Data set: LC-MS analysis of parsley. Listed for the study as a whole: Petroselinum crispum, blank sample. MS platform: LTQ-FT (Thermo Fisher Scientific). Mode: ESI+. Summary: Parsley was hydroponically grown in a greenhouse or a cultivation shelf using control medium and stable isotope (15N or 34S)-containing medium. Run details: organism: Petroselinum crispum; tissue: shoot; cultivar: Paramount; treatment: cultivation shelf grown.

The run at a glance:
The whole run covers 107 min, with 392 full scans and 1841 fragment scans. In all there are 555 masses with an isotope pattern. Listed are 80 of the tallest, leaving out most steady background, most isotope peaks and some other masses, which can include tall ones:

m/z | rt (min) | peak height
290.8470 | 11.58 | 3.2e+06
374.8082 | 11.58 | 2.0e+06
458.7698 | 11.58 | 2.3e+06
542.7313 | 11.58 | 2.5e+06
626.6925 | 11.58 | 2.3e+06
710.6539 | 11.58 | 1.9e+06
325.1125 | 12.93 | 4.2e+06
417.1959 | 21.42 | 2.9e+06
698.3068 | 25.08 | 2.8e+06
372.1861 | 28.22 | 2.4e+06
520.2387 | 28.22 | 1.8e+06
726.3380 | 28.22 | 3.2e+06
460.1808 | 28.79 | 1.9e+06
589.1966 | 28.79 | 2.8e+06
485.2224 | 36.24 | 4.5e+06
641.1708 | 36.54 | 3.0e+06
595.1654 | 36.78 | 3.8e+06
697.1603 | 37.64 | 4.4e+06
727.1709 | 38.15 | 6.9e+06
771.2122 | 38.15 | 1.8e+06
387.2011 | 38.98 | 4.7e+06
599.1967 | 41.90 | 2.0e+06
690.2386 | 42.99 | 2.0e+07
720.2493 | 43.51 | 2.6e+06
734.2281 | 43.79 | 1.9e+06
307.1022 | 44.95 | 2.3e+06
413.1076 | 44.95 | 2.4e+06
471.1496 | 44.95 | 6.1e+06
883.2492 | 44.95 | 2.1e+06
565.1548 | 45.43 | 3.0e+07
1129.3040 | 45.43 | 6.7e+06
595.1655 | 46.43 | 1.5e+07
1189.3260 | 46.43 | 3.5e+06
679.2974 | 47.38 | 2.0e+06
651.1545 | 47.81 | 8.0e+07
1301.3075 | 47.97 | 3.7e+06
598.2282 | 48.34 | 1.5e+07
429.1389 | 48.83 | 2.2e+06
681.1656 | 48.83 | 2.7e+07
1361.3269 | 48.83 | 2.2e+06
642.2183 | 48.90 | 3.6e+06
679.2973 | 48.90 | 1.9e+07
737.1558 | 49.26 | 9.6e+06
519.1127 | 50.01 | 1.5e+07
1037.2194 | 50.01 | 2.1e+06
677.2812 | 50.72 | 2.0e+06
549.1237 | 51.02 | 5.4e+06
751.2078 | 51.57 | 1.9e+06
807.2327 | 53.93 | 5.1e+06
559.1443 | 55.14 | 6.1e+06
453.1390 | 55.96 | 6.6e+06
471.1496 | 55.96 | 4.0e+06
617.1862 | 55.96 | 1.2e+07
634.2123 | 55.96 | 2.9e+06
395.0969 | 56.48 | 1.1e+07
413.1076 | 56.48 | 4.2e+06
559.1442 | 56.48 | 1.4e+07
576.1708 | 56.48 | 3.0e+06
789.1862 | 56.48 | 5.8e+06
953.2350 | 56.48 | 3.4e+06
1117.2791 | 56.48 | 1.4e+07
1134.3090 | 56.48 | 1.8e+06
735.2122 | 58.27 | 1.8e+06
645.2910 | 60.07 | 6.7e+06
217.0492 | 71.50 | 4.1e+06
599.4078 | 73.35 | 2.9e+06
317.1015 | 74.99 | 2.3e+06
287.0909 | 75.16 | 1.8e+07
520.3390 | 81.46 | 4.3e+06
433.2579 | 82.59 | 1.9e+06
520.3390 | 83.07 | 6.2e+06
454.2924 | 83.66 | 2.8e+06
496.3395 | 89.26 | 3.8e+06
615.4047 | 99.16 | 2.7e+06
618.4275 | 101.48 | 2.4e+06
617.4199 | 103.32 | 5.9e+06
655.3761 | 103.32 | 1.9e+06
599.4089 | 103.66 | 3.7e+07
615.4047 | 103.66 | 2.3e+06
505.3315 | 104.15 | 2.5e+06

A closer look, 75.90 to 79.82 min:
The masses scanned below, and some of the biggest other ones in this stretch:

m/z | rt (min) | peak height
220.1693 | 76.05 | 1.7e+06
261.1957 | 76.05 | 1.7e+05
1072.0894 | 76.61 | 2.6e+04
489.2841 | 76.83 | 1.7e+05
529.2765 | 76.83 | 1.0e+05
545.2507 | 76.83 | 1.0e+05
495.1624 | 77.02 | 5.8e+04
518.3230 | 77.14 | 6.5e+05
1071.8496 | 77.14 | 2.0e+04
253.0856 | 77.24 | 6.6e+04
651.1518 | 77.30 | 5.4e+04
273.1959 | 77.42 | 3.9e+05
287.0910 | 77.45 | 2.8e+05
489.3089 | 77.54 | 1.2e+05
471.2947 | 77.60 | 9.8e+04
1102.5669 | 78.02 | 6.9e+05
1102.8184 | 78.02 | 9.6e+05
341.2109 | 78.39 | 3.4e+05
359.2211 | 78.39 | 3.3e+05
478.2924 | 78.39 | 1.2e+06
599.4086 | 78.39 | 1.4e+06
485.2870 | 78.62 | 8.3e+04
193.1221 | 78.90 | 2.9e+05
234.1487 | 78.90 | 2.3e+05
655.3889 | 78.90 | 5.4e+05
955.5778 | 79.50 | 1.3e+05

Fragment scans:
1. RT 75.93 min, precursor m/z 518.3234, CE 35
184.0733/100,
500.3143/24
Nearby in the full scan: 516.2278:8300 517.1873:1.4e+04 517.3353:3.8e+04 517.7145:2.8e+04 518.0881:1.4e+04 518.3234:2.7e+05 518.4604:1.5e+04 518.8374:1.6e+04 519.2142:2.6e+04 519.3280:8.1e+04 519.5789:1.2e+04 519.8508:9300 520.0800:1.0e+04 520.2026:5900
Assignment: Tentatively the lipid LPC 18:3 (C26H48NO7P, [M+H]+). (p = 0.64).
Annotated peaks: m/z 500.3143 C26H47NO6P+ (H2O lost); m/z 184.0733 C5H15NO4P+

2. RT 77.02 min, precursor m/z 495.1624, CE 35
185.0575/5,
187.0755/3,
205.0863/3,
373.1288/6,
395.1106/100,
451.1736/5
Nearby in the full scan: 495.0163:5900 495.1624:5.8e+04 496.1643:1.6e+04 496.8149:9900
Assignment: Ranked ion formulas (unconfirmed): C25H28NaO9+ 0.73. The first would be C25H28O9 as [M+Na]+. Assuming C25H28NaO9+: assigned ions: 451.1736 C24H28NaO7+, 395.1106 C20H20NaO7+, 373.1288 C20H21O7+, 185.0575 C10H10NaO2+.

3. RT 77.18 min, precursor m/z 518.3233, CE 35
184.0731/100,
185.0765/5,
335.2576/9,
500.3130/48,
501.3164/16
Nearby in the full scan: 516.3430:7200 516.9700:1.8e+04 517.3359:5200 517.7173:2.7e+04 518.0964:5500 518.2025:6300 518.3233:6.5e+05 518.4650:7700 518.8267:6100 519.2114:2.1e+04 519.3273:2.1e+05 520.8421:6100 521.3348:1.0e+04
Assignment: Likely the lipid LPC 18:3 (C26H48NO7P, [M+H]+). (p = 0.78).
Annotated peaks: m/z 500.3130 C26H47NO6P+ (H2O lost); m/z 335.2576 C21H35O3+; m/z 184.0731 C5H15NO4P+

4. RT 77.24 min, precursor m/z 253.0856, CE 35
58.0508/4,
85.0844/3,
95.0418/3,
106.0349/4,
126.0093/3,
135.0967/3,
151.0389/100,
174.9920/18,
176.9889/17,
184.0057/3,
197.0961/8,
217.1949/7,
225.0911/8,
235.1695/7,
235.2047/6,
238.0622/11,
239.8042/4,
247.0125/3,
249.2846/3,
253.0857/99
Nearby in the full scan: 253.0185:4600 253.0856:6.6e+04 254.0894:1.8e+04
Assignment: Tentative composition C16H13O3+. (p = 0.87).
Annotated peaks: m/z 253.0857 C16H13O3+ precursor; m/z 238.0622 C15H10O3+•; m/z 225.0911 C15H13O2+ (CO lost); m/z 197.0961 C14H13O+ (C2O2 lost); m/z 151.0389 C8H7O3+

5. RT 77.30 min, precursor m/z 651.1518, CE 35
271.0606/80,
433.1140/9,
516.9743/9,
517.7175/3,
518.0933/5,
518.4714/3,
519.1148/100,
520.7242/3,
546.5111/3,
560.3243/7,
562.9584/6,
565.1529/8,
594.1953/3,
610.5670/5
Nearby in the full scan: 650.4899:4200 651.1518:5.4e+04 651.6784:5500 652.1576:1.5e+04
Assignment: Ranked ion formulas (unconfirmed): C27H32NaO17+ 0.14.

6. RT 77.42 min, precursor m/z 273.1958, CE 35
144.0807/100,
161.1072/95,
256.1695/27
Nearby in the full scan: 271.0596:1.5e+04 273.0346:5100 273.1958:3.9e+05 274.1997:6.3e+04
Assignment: C17H25N2O+; most likely C17H24N2O as [M+H]+. No structure assigned. (p = 0.89).
Annotated peaks: m/z 256.1695 C17H22NO+ (NH3 lost); m/z 161.1072 C10H13N2+; m/z 144.0807 C10H10N+

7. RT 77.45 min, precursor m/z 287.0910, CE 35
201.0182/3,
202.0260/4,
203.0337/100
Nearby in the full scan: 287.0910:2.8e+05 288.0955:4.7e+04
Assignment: C16H15O5+; most likely C16H14O5 as [M+H]+. No structure assigned. (p = 0.83).
Annotated peaks: m/z 203.0337 C11H7O4+ (C5H8O lost)
Possible structures (probability): Oxypeucedanin, CC1(C)OC1COc1c2ccoc2cc2oc(=O)ccc12 as [M+H]+ (0.37); Heraclenin, CC1(C)OC1COc1c2occc2cc2ccc(=O)oc12 as [M+H]+ (0.12); Pabulenol, C=C(C)C(O)COc1c2ccoc2cc2oc(=O)ccc12 as [M+H]+ (0.07); Heraclenol, CC(C)(O)C(O)COc1c2occc2cc2ccc(=O)oc12 as [M+H-H2O]+ (0.06); not listed (0.38)

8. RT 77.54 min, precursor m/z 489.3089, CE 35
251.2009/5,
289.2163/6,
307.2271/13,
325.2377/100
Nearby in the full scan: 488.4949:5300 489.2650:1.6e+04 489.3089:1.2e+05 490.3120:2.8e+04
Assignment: Ranked ion formulas (unconfirmed): C24H46N2O6P+ 0.23.

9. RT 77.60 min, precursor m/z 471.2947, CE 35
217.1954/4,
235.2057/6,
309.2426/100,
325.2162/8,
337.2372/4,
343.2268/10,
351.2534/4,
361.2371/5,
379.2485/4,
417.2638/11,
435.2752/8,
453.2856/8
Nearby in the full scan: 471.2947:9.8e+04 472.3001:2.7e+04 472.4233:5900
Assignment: Ion formula C25H43O8+; adduct and structure open. (p = 0.92).
Annotated peaks: m/z 453.2856 C25H41O7+ (H2O lost); m/z 435.2752 C25H39O6+ (2 H2O lost); m/z 417.2638 C25H37O5+ (3 H2O lost); m/z 379.2485 C22H35O5+ (C3H8O3 lost); m/z 361.2371 C22H33O4+; m/z 343.2268 C22H31O3+; m/z 337.2372 C20H33O4+; m/z 325.2162 C22H29O2+; m/z 309.2426 C19H33O3+; m/z 235.2057 C16H27O+; m/z 217.1954 C16H25+

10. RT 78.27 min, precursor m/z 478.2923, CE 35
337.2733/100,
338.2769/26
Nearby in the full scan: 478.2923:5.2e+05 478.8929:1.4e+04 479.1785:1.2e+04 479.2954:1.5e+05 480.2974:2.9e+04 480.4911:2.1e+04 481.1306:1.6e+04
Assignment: Ion formula C23H45NO7P+; adduct and structure open. (p = 0.94).
Annotated peaks: m/z 337.2733 C21H37O3+

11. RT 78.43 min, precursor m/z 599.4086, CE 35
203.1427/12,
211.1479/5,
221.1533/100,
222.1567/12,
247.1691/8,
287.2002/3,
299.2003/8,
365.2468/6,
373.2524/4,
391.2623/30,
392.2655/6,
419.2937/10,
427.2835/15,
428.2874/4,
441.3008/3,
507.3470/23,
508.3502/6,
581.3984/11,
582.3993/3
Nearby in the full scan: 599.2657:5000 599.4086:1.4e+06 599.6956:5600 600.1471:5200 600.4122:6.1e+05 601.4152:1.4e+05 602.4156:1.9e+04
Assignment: Tentative composition C40H55O4+. (p = 0.79).
Annotated peaks: m/z 581.3984 C40H53O3+ (H2O lost); m/z 507.3470 C33H47O4+ (C7H8 lost); m/z 427.2835 C27H39O4+; m/z 419.2937 C29H39O2+; m/z 391.2623 C27H35O2+; m/z 365.2468 C25H33O2+; m/z 299.2003 C20H27O2+; m/z 247.1691 C16H23O2+; m/z 221.1533 C14H21O2+; m/z 211.1479 C16H19+; m/z 203.1427 C14H19O+

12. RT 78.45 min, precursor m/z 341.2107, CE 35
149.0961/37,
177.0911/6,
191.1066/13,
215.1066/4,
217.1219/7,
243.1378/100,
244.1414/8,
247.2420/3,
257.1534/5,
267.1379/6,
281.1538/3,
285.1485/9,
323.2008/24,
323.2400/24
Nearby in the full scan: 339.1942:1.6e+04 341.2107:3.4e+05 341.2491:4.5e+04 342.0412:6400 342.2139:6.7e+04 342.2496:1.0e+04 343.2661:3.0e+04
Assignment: Ion formula C22H29O3+; adduct and structure open. (p = 1.00).
Annotated peaks: m/z 323.2008 C22H27O2+ (H2O lost); m/z 285.1485 C18H21O3+ (C4H8 lost); m/z 267.1379 C18H19O2+ (C4H10O lost); m/z 257.1534 C17H21O2+ (C5H8O lost); m/z 243.1378 C16H19O2+ (C6H10O lost); m/z 217.1219 C14H17O2+; m/z 191.1066 C12H15O2+; m/z 177.0911 C11H13O2+; m/z 149.0961 C10H13O+

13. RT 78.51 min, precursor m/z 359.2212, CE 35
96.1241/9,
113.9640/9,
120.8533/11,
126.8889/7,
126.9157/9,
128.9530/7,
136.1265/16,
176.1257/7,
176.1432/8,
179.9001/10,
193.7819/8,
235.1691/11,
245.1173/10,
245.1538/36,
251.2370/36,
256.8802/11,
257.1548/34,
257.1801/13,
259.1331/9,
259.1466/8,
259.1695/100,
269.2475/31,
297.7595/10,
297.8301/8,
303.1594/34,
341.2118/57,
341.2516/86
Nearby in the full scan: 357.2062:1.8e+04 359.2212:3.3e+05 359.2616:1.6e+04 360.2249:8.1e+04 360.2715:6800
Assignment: Ion formula C22H31O4+; adduct and structure open. (p = 0.99).
Annotated peaks: m/z 341.2118 C22H29O3+ (H2O lost); m/z 303.1594 C18H23O4+ (C4H8 lost); m/z 259.1695 C17H23O2+; m/z 259.1331 C16H19O3+; m/z 257.1548 C17H21O2+; m/z 245.1538 C16H21O2+; m/z 245.1173 C15H17O3+; m/z 235.1691 C15H23O2+

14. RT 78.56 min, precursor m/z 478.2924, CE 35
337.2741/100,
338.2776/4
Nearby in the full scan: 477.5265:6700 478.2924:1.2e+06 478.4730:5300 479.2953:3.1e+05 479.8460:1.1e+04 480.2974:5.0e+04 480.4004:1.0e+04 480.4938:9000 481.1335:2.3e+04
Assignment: Ion formula C23H45NO7P+; adduct and structure open. (p = 0.93).
Annotated peaks: m/z 337.2741 C21H37O3+

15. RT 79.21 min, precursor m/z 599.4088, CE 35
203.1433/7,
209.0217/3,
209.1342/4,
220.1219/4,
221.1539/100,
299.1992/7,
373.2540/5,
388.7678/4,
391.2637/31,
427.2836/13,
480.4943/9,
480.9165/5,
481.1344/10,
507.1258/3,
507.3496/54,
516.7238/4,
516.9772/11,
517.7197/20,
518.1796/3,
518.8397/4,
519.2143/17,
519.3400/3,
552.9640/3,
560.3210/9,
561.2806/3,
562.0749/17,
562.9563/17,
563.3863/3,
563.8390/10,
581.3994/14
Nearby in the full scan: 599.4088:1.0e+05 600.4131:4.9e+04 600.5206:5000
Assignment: Tentative composition C40H55O4+. (p = 0.60).
Annotated peaks: m/z 581.3994 C40H53O3+ (H2O lost); m/z 427.2836 C27H39O4+; m/z 391.2637 C27H35O2+; m/z 373.2540 C27H33O+; m/z 221.1539 C14H21O2+; m/z 203.1433 C14H19O+

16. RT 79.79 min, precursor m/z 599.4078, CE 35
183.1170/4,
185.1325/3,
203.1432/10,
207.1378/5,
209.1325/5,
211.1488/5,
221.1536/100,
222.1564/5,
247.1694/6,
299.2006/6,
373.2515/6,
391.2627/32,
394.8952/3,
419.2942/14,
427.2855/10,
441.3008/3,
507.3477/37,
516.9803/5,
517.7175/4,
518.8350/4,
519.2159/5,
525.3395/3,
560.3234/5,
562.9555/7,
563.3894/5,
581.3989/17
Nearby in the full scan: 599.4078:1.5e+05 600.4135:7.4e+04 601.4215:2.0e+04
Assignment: Tentative composition C40H55O4+. (p = 0.79).
Annotated peaks: m/z 581.3989 C40H53O3+ (H2O lost); m/z 563.3894 C40H51O2+ (2 H2O lost); m/z 507.3477 C33H47O4+ (C7H8 lost); m/z 427.2855 C27H39O4+; m/z 419.2942 C29H39O2+; m/z 391.2627 C27H35O2+; m/z 373.2515 C27H33O+; m/z 299.2006 C20H27O2+; m/z 247.1694 C16H23O2+; m/z 221.1536 C14H21O2+; m/z 211.1488 C16H19+; m/z 209.1325 C16H17+; m/z 207.1378 C13H19O2+; m/z 203.1432 C14H19O+

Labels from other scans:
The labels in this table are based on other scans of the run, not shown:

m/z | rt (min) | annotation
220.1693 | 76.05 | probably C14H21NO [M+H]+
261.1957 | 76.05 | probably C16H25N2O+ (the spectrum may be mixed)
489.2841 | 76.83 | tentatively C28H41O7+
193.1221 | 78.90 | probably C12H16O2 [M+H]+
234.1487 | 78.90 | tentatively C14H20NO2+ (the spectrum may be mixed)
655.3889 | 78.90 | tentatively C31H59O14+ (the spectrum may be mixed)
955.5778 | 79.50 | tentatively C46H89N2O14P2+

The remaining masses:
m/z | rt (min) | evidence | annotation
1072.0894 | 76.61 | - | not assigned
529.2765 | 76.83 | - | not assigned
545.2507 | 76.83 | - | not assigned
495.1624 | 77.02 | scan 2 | not assigned
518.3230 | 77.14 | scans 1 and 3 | likely LPC 18:3, C26H48NO7P [M+H]+
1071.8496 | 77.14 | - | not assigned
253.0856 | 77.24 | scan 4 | tentatively C16H13O3+
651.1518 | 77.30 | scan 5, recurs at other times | not assigned (perhaps background, or a peak's tail)
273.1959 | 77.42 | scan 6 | probably C17H24N2O [M+H]+
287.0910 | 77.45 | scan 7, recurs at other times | probably C16H14O5 [M+H]+ (perhaps background, or a peak's tail)
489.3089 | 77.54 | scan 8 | not assigned
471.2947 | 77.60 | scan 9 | C25H43O8+
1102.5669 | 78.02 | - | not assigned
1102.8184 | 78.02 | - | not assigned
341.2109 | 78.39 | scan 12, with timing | C22H29O3+, probably an in-source fragment of the molecule that gives 359.2211 (C22H31O4+)
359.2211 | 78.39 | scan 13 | C22H31O4+
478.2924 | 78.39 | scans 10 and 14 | C23H45NO7P+
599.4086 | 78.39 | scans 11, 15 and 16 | tentatively C40H55O4+
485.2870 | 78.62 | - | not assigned